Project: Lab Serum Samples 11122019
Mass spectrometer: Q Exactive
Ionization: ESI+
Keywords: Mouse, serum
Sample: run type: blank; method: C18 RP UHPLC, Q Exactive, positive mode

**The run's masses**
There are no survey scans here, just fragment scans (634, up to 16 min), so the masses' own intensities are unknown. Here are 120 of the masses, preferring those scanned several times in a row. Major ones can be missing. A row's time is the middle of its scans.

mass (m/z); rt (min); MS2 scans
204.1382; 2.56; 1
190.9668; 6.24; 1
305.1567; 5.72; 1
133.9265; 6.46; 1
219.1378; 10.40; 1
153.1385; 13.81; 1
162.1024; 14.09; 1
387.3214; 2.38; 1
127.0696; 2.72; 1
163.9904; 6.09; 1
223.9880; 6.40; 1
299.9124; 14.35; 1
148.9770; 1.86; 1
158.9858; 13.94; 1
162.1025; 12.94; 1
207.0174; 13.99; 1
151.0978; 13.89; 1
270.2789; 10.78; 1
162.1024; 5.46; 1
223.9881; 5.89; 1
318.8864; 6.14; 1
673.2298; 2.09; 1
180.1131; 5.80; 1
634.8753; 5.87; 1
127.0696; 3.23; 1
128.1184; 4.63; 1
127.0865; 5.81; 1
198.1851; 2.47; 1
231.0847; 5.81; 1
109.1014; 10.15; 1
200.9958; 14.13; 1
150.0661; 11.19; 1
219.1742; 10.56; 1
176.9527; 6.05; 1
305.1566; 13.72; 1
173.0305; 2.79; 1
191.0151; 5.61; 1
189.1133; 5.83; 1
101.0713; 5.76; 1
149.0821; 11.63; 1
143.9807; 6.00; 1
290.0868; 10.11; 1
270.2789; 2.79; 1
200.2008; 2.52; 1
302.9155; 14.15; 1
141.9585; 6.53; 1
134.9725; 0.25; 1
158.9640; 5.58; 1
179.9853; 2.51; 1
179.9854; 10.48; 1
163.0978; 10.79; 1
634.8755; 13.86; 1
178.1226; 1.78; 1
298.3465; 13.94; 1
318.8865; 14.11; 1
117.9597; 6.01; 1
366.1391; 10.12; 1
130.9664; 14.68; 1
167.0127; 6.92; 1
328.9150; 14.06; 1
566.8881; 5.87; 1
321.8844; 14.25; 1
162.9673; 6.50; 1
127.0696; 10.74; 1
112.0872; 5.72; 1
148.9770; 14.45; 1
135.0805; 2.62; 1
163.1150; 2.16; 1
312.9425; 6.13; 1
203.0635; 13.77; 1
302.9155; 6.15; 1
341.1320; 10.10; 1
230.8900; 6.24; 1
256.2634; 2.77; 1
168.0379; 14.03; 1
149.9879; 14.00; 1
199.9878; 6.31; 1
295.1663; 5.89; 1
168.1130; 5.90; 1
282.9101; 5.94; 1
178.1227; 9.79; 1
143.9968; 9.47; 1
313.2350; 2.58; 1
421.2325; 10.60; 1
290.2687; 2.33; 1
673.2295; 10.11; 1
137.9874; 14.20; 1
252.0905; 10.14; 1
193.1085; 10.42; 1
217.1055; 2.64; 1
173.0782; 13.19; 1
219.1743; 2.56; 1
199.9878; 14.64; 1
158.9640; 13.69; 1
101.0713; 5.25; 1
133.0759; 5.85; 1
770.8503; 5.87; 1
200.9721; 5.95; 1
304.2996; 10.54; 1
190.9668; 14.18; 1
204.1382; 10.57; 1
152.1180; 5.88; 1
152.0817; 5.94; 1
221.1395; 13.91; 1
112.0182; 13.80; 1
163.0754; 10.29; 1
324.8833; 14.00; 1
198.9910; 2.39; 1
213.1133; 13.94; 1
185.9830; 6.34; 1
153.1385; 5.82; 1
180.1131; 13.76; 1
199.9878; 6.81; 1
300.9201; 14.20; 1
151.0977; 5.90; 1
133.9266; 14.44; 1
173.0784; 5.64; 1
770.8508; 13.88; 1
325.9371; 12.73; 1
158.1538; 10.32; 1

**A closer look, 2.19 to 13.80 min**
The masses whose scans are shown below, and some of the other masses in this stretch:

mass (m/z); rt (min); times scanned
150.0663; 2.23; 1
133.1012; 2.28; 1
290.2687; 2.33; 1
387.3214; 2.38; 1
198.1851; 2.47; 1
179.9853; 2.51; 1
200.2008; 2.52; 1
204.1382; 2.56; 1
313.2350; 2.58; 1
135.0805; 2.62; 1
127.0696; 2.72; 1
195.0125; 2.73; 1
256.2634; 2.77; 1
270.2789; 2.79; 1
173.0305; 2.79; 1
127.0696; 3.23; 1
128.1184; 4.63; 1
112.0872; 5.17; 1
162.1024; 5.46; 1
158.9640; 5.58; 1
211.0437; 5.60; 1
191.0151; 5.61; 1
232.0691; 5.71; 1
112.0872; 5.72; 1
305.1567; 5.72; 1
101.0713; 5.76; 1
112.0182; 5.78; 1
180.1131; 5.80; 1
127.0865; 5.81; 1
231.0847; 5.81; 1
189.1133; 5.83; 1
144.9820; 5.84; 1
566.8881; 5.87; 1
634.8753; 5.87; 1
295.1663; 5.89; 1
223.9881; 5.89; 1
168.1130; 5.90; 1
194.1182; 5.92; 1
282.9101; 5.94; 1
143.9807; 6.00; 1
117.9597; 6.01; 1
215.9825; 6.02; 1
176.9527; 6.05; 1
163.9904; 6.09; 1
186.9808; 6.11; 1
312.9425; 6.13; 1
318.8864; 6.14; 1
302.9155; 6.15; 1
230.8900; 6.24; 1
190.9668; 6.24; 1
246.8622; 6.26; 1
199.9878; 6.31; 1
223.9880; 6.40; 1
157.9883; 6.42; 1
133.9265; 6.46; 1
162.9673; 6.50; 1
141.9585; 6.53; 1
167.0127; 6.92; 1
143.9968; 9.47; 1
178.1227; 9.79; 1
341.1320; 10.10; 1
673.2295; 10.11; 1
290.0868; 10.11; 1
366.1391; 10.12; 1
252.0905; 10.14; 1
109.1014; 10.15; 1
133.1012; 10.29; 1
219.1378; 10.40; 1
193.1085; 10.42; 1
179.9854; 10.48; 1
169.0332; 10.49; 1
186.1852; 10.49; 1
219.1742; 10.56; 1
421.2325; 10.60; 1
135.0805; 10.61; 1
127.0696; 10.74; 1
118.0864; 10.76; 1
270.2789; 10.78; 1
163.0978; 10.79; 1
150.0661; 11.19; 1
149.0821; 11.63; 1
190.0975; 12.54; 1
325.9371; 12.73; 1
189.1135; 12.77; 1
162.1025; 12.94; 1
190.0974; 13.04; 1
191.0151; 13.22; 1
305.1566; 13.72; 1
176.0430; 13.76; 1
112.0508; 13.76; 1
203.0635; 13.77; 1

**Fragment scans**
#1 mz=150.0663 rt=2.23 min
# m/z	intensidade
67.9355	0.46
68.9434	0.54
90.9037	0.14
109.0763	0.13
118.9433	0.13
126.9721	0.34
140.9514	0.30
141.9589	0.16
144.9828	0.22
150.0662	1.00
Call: Best ion formula, uncertain: C7H8N3O+. This spectrum alone may not be enough to confirm it. Some main peaks are unassigned, so the spectrum may be mixed.

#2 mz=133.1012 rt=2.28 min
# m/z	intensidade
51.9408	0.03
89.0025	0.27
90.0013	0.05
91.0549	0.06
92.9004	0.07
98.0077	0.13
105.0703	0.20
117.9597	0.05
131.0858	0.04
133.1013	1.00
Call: Ion formula C10H13+; adduct and structure open.

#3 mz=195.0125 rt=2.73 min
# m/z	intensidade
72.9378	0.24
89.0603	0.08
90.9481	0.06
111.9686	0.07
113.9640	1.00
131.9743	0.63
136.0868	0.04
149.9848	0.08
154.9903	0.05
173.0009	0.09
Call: Best ion formula, uncertain: C4H4N4NaO4+. This ion alone may not settle the call. Some main peaks are unassigned, so the spectrum may be mixed.

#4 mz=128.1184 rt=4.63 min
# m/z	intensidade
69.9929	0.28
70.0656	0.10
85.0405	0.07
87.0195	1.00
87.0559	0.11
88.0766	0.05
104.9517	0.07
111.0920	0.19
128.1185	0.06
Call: Best ion formula, uncertain: C6H14N3+. Some main peaks are unassigned, so the spectrum may be mixed.

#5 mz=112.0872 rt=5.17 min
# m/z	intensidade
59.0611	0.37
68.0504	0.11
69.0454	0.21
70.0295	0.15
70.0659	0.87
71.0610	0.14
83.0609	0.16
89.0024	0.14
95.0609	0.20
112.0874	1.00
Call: Ion C5H10N3+, likely [M+H]+ of C5H9N3; structure open.
Peak assignments:
- m/z 112.0874 C5H10N3+ precursor
- m/z 95.0609 C5H7N2+ (NH3 lost)
- m/z 83.0609 C4H7N2+ (CH3N lost)
- m/z 71.0610 C3H7N2+ (C2H3N lost)
- m/z 70.0659 C4H8N+ (CH2N2 lost)
- m/z 69.0454 C3H5N2+ (C2H5N lost)
- m/z 68.0504 C4H6N+ (CH4N2 lost)
- m/z 59.0611 C2H7N2+ (C3H3N lost)

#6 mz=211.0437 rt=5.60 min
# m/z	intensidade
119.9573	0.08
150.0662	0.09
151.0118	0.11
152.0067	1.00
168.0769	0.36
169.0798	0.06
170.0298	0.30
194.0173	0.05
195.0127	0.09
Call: Unassigned.

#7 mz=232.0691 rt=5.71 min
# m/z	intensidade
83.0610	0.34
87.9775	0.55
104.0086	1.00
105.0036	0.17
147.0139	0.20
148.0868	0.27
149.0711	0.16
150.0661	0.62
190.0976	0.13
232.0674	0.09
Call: By mass alone: 150.0661 C7H8N3O+, 83.0610 C4H7N2+.

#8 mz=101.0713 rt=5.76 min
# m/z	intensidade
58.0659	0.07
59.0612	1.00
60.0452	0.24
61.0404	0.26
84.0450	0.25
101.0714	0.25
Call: Ion C4H9N2O+, likely [M+H]+ of C4H8N2O; structure open. Likely class: Carboxylic acids and derivatives.
Possible structures for C4H8N2O [M+H]+ (probability):
- N-(1-aminoethylidene)acetamide, CC(=O)N=C(C)N, p=0.10
- N-(methyliminomethyl)acetamide, CN=CNC(C)=O, p=0.05
- none of these, p=0.85
Peak assignments:
- m/z 101.0714 C4H9N2O+ precursor
- m/z 84.0450 C4H6NO+ (NH3 lost)
- m/z 60.0452 C2H6NO+ (C2H3N lost)
- m/z 59.0612 C2H7N2+ (C2H2O lost)
- m/z 58.0659 C3H8N+ (HNCO lost)

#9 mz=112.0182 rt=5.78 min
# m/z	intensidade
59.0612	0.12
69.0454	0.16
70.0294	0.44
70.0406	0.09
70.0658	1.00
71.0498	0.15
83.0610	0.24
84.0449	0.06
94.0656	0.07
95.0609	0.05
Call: No annotation.

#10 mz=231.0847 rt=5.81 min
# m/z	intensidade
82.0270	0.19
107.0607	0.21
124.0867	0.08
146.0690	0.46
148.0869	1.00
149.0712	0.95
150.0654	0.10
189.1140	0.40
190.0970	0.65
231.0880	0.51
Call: By mass alone: 148.0869 C8H10N3+, 107.0607 C6H7N2+.

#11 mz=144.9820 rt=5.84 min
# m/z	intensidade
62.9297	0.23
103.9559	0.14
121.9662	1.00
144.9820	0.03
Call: Likely inorganic or metal-containing ion.

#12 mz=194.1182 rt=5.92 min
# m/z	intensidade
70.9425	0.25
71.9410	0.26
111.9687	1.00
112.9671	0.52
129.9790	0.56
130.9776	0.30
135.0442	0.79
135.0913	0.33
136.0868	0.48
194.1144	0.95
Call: Precursor loses C3H9N to 135.0442.

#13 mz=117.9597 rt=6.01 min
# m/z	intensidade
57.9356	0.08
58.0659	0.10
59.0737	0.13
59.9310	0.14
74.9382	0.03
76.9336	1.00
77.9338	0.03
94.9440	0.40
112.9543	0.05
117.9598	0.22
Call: Likely inorganic or metal-containing ion.

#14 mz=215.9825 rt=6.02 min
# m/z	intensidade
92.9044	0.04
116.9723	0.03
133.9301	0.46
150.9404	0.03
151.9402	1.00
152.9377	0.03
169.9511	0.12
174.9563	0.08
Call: Likely inorganic or metal-containing ion.

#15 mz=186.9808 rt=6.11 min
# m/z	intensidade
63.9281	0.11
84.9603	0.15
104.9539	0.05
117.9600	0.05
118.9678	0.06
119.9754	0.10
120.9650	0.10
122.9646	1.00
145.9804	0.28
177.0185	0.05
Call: Likely inorganic or metal-containing ion.

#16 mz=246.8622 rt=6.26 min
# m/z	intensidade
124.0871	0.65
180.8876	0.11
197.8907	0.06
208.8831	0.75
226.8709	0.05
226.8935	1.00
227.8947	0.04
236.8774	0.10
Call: Likely inorganic or metal-containing ion.

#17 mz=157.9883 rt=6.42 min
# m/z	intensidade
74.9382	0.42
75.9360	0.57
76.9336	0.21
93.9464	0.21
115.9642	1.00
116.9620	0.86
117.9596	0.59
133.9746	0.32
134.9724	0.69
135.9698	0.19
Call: Likely inorganic or metal-containing ion.

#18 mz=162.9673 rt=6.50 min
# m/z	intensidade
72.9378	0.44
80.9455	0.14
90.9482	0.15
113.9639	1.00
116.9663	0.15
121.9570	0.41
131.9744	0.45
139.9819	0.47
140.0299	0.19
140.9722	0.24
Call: Likely inorganic or metal-containing ion.

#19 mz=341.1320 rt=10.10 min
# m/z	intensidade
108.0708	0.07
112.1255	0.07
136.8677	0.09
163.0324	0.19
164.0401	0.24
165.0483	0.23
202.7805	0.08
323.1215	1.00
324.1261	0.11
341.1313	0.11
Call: Best ion formula, uncertain: C19H21N2O2S+.
Peak assignments:
- m/z 341.1313 C19H21N2O2S+ precursor
- m/z 323.1215 C19H19N2OS+ (H2O lost)
- m/z 165.0483 C8H9N2S+
- m/z 164.0401 C8H8N2S+•
- m/z 163.0324 C8H7N2S+

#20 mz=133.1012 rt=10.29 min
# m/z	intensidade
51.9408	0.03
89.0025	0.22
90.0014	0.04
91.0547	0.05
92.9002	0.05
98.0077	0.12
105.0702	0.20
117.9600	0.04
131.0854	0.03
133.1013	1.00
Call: Ion formula C10H13+; adduct and structure open.

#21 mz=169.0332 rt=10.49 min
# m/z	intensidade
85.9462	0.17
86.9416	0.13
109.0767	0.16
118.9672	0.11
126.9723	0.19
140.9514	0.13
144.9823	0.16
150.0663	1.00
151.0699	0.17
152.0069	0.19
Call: Best ion formula, uncertain: C3H6N4NaO3+. This spectrum alone may not be enough to confirm it. Some main peaks are unassigned, so the spectrum may be mixed.

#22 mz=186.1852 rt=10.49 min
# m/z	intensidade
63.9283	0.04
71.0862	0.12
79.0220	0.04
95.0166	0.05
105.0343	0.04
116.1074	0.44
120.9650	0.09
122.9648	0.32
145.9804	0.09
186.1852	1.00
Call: Ion C11H24NO+, likely [M+H]+ of C11H23NO; structure open. This scan alone may not settle the call.
Possible structures for C11H23NO [M+H]+ (probability):
- CCC(C)CNC(=O)C(C)C(C)C (in silico), p=0.13
- 3-methyl-N-(2-methylbutyl)pentanamide, CCC(C)CNC(=O)CC(C)CC, p=0.08
- N-[(2S)-2-methylbutyl]hexanamide, CCCCCC(=O)NCC(C)CC, p=0.04
- N-pentylhexanamide, CCCCCNC(=O)CCCCC, p=0.03
- none of these, p=0.72
Peak assignments:
- m/z 186.1852 C11H24NO+ precursor
- m/z 116.1074 C6H14NO+ (C5H10 lost)
- m/z 71.0862 C5H11+

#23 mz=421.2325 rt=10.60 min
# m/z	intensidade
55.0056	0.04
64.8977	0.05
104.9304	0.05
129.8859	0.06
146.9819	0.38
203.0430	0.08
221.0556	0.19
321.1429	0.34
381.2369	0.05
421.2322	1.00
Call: Ion formula C18H39NaO7P+; adduct and structure open. This scan alone may not settle the call.

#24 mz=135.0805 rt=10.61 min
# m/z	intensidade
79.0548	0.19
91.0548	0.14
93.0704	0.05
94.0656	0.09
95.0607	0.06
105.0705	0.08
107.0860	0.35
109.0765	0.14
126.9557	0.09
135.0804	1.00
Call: Ion formula C9H11O+; adduct and structure open.
Peak assignments:
- m/z 135.0804 C9H11O+ precursor
- m/z 107.0860 C8H11+ (CO lost)
- m/z 105.0705 C8H9+ (CH2O lost)
- m/z 93.0704 C7H9+ (C2H2O lost)
- m/z 91.0548 C7H7+ (C2H4O lost)
- m/z 79.0548 C6H7+ (C3H4O lost)

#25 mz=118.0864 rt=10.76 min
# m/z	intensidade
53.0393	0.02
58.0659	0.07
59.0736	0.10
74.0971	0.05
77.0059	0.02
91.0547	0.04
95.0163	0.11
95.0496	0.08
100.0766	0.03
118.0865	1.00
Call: Ion formula C5H12NO2+; adduct and structure open.

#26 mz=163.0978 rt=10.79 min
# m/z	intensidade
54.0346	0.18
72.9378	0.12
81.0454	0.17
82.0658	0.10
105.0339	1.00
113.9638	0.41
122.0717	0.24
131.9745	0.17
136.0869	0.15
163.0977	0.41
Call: Ion C8H11N4+, likely [M+H]+ of C8H10N4; structure open. Some main peaks are unassigned, so the spectrum may be mixed.

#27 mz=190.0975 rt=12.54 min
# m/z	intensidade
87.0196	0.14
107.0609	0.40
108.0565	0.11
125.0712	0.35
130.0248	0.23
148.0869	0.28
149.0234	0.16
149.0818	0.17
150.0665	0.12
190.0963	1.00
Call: Precursor loses C2H2O to 148.0869. Ranked ion formulas (unconfirmed): C10H12N3O+ 0.89. The first would be C10H11N3O as [M+H]+. If C10H12N3O+: fragments: 150.0665 C7H8N3O+, 148.0869 C8H10N3+, 125.0712 C6H9N2O+, 108.0565 C5H6N3+, 107.0609 C6H7N2+.

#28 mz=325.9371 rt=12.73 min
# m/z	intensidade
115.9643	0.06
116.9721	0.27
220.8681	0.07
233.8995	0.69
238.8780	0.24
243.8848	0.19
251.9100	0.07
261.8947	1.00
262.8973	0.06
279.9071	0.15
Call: Likely inorganic or metal-containing ion.

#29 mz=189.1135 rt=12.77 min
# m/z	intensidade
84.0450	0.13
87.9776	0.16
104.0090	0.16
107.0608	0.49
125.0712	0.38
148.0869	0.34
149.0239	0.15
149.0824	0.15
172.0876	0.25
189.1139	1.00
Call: Best ion formula, uncertain: C10H13N4+.
Peak assignments:
- m/z 189.1139 C10H13N4+ precursor
- m/z 172.0876 C10H10N3+ (NH3 lost)
- m/z 149.0824 C7H9N4+ (C3H4 lost)
- m/z 148.0869 C8H10N3+ (C2H3N lost)
- m/z 107.0608 C6H7N2+ (C4H6N2 lost)

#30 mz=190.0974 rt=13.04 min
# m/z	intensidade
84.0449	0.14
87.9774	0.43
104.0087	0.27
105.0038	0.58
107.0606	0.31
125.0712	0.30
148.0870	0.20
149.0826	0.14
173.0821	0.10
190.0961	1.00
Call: Precursor loses C2H2O to 148.0870. By mass alone: 149.0826 C7H9N4+, 148.0870 C8H10N3+, 107.0606 C6H7N2+, 84.0449 C4H6NO+.

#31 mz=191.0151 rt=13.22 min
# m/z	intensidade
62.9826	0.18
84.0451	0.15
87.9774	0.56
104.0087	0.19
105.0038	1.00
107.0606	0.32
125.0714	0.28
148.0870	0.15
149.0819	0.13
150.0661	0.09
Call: Unknown.

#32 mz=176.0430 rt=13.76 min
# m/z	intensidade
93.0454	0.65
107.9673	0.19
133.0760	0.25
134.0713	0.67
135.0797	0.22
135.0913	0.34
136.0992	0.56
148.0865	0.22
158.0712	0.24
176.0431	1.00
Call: By mass alone: 93.0454 C5H5N2+.

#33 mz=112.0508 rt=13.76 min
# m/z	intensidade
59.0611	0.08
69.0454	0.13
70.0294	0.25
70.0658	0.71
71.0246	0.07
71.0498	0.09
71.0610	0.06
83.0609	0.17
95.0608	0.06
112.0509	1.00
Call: Ion C4H6N3O+, likely [M+H]+ of C4H5N3O; structure open.

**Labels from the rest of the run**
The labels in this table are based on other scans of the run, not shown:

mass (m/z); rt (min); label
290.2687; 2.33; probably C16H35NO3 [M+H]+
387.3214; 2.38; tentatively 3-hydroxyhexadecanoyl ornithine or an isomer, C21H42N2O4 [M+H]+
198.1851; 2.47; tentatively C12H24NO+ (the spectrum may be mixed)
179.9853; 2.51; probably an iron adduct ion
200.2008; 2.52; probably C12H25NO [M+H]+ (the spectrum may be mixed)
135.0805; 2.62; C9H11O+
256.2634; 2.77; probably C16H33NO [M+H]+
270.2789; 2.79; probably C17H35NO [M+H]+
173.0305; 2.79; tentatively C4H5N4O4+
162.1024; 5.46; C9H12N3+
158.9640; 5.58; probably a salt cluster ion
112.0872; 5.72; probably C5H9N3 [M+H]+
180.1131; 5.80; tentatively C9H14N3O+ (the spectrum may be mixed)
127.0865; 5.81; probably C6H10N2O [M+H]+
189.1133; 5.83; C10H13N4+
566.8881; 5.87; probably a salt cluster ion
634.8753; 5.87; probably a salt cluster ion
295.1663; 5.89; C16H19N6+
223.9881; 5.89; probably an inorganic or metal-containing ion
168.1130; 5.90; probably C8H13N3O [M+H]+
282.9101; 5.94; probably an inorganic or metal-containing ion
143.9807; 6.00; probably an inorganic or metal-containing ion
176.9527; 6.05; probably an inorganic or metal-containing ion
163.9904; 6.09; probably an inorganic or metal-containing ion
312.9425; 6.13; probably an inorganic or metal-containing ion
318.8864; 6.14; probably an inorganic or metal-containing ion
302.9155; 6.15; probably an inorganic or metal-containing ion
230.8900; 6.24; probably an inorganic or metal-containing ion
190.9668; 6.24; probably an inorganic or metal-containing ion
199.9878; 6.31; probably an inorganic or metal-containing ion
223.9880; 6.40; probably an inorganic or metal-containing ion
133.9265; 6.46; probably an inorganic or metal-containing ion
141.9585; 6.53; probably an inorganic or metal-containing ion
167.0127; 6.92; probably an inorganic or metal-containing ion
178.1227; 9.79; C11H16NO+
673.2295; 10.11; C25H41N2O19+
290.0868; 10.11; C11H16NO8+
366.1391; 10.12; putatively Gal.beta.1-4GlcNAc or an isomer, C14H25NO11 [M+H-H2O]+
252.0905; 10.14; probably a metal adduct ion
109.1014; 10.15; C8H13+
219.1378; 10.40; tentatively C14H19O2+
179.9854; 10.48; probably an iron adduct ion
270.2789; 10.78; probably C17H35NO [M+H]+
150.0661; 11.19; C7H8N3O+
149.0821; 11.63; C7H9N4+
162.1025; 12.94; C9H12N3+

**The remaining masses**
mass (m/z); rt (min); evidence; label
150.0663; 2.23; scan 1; tentatively C7H8N3O+ (the spectrum may be mixed)
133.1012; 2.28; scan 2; probably C10H13+
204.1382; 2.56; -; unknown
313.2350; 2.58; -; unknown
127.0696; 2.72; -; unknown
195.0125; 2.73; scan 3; tentatively C4H4N4NaO4+ (the spectrum may be mixed)
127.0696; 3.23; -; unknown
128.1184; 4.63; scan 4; tentatively C6H14N3+ (the spectrum may be mixed)
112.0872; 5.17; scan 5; probably C5H9N3 [M+H]+
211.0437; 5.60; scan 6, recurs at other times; unknown (perhaps background, or a peak's tail)
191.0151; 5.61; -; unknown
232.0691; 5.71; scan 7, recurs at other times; unknown (perhaps background, or a peak's tail)
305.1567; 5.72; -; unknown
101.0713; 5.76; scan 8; probably C4H8N2O [M+H]+
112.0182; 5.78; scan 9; unknown
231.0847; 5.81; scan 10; unknown
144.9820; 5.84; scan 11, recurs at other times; probably an inorganic or metal-containing ion (perhaps background, or a peak's tail)
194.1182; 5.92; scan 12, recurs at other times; unknown (perhaps background, or a peak's tail)
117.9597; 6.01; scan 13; probably an inorganic or metal-containing ion
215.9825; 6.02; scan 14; probably an inorganic or metal-containing ion
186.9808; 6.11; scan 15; probably an inorganic or metal-containing ion
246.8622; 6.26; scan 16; probably an inorganic or metal-containing ion
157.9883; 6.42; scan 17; probably an inorganic or metal-containing ion
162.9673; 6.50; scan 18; probably an inorganic or metal-containing ion
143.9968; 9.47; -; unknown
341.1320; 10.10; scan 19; tentatively C19H21N2O2S+
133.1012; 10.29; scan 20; probably C10H13+
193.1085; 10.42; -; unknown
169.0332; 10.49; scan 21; tentatively C3H6N4NaO3+ (the spectrum may be mixed)
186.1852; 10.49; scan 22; probably C11H23NO [M+H]+
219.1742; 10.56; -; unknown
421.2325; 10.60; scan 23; probably C18H39NaO7P+
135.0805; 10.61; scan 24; C9H11O+
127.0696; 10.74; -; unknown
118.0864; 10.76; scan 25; probably C5H12NO2+
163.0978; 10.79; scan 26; probably C8H10N4 [M+H]+ (the spectrum may be mixed)
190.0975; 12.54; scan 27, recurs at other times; unknown (perhaps background, or a peak's tail)
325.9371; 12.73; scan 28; probably an inorganic or metal-containing ion
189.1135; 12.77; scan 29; tentatively C10H13N4+
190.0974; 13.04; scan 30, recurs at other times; unknown (perhaps background, or a peak's tail)
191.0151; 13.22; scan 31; unknown
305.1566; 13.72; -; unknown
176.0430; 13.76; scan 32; unknown
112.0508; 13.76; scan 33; probably C4H5N3O [M+H]+
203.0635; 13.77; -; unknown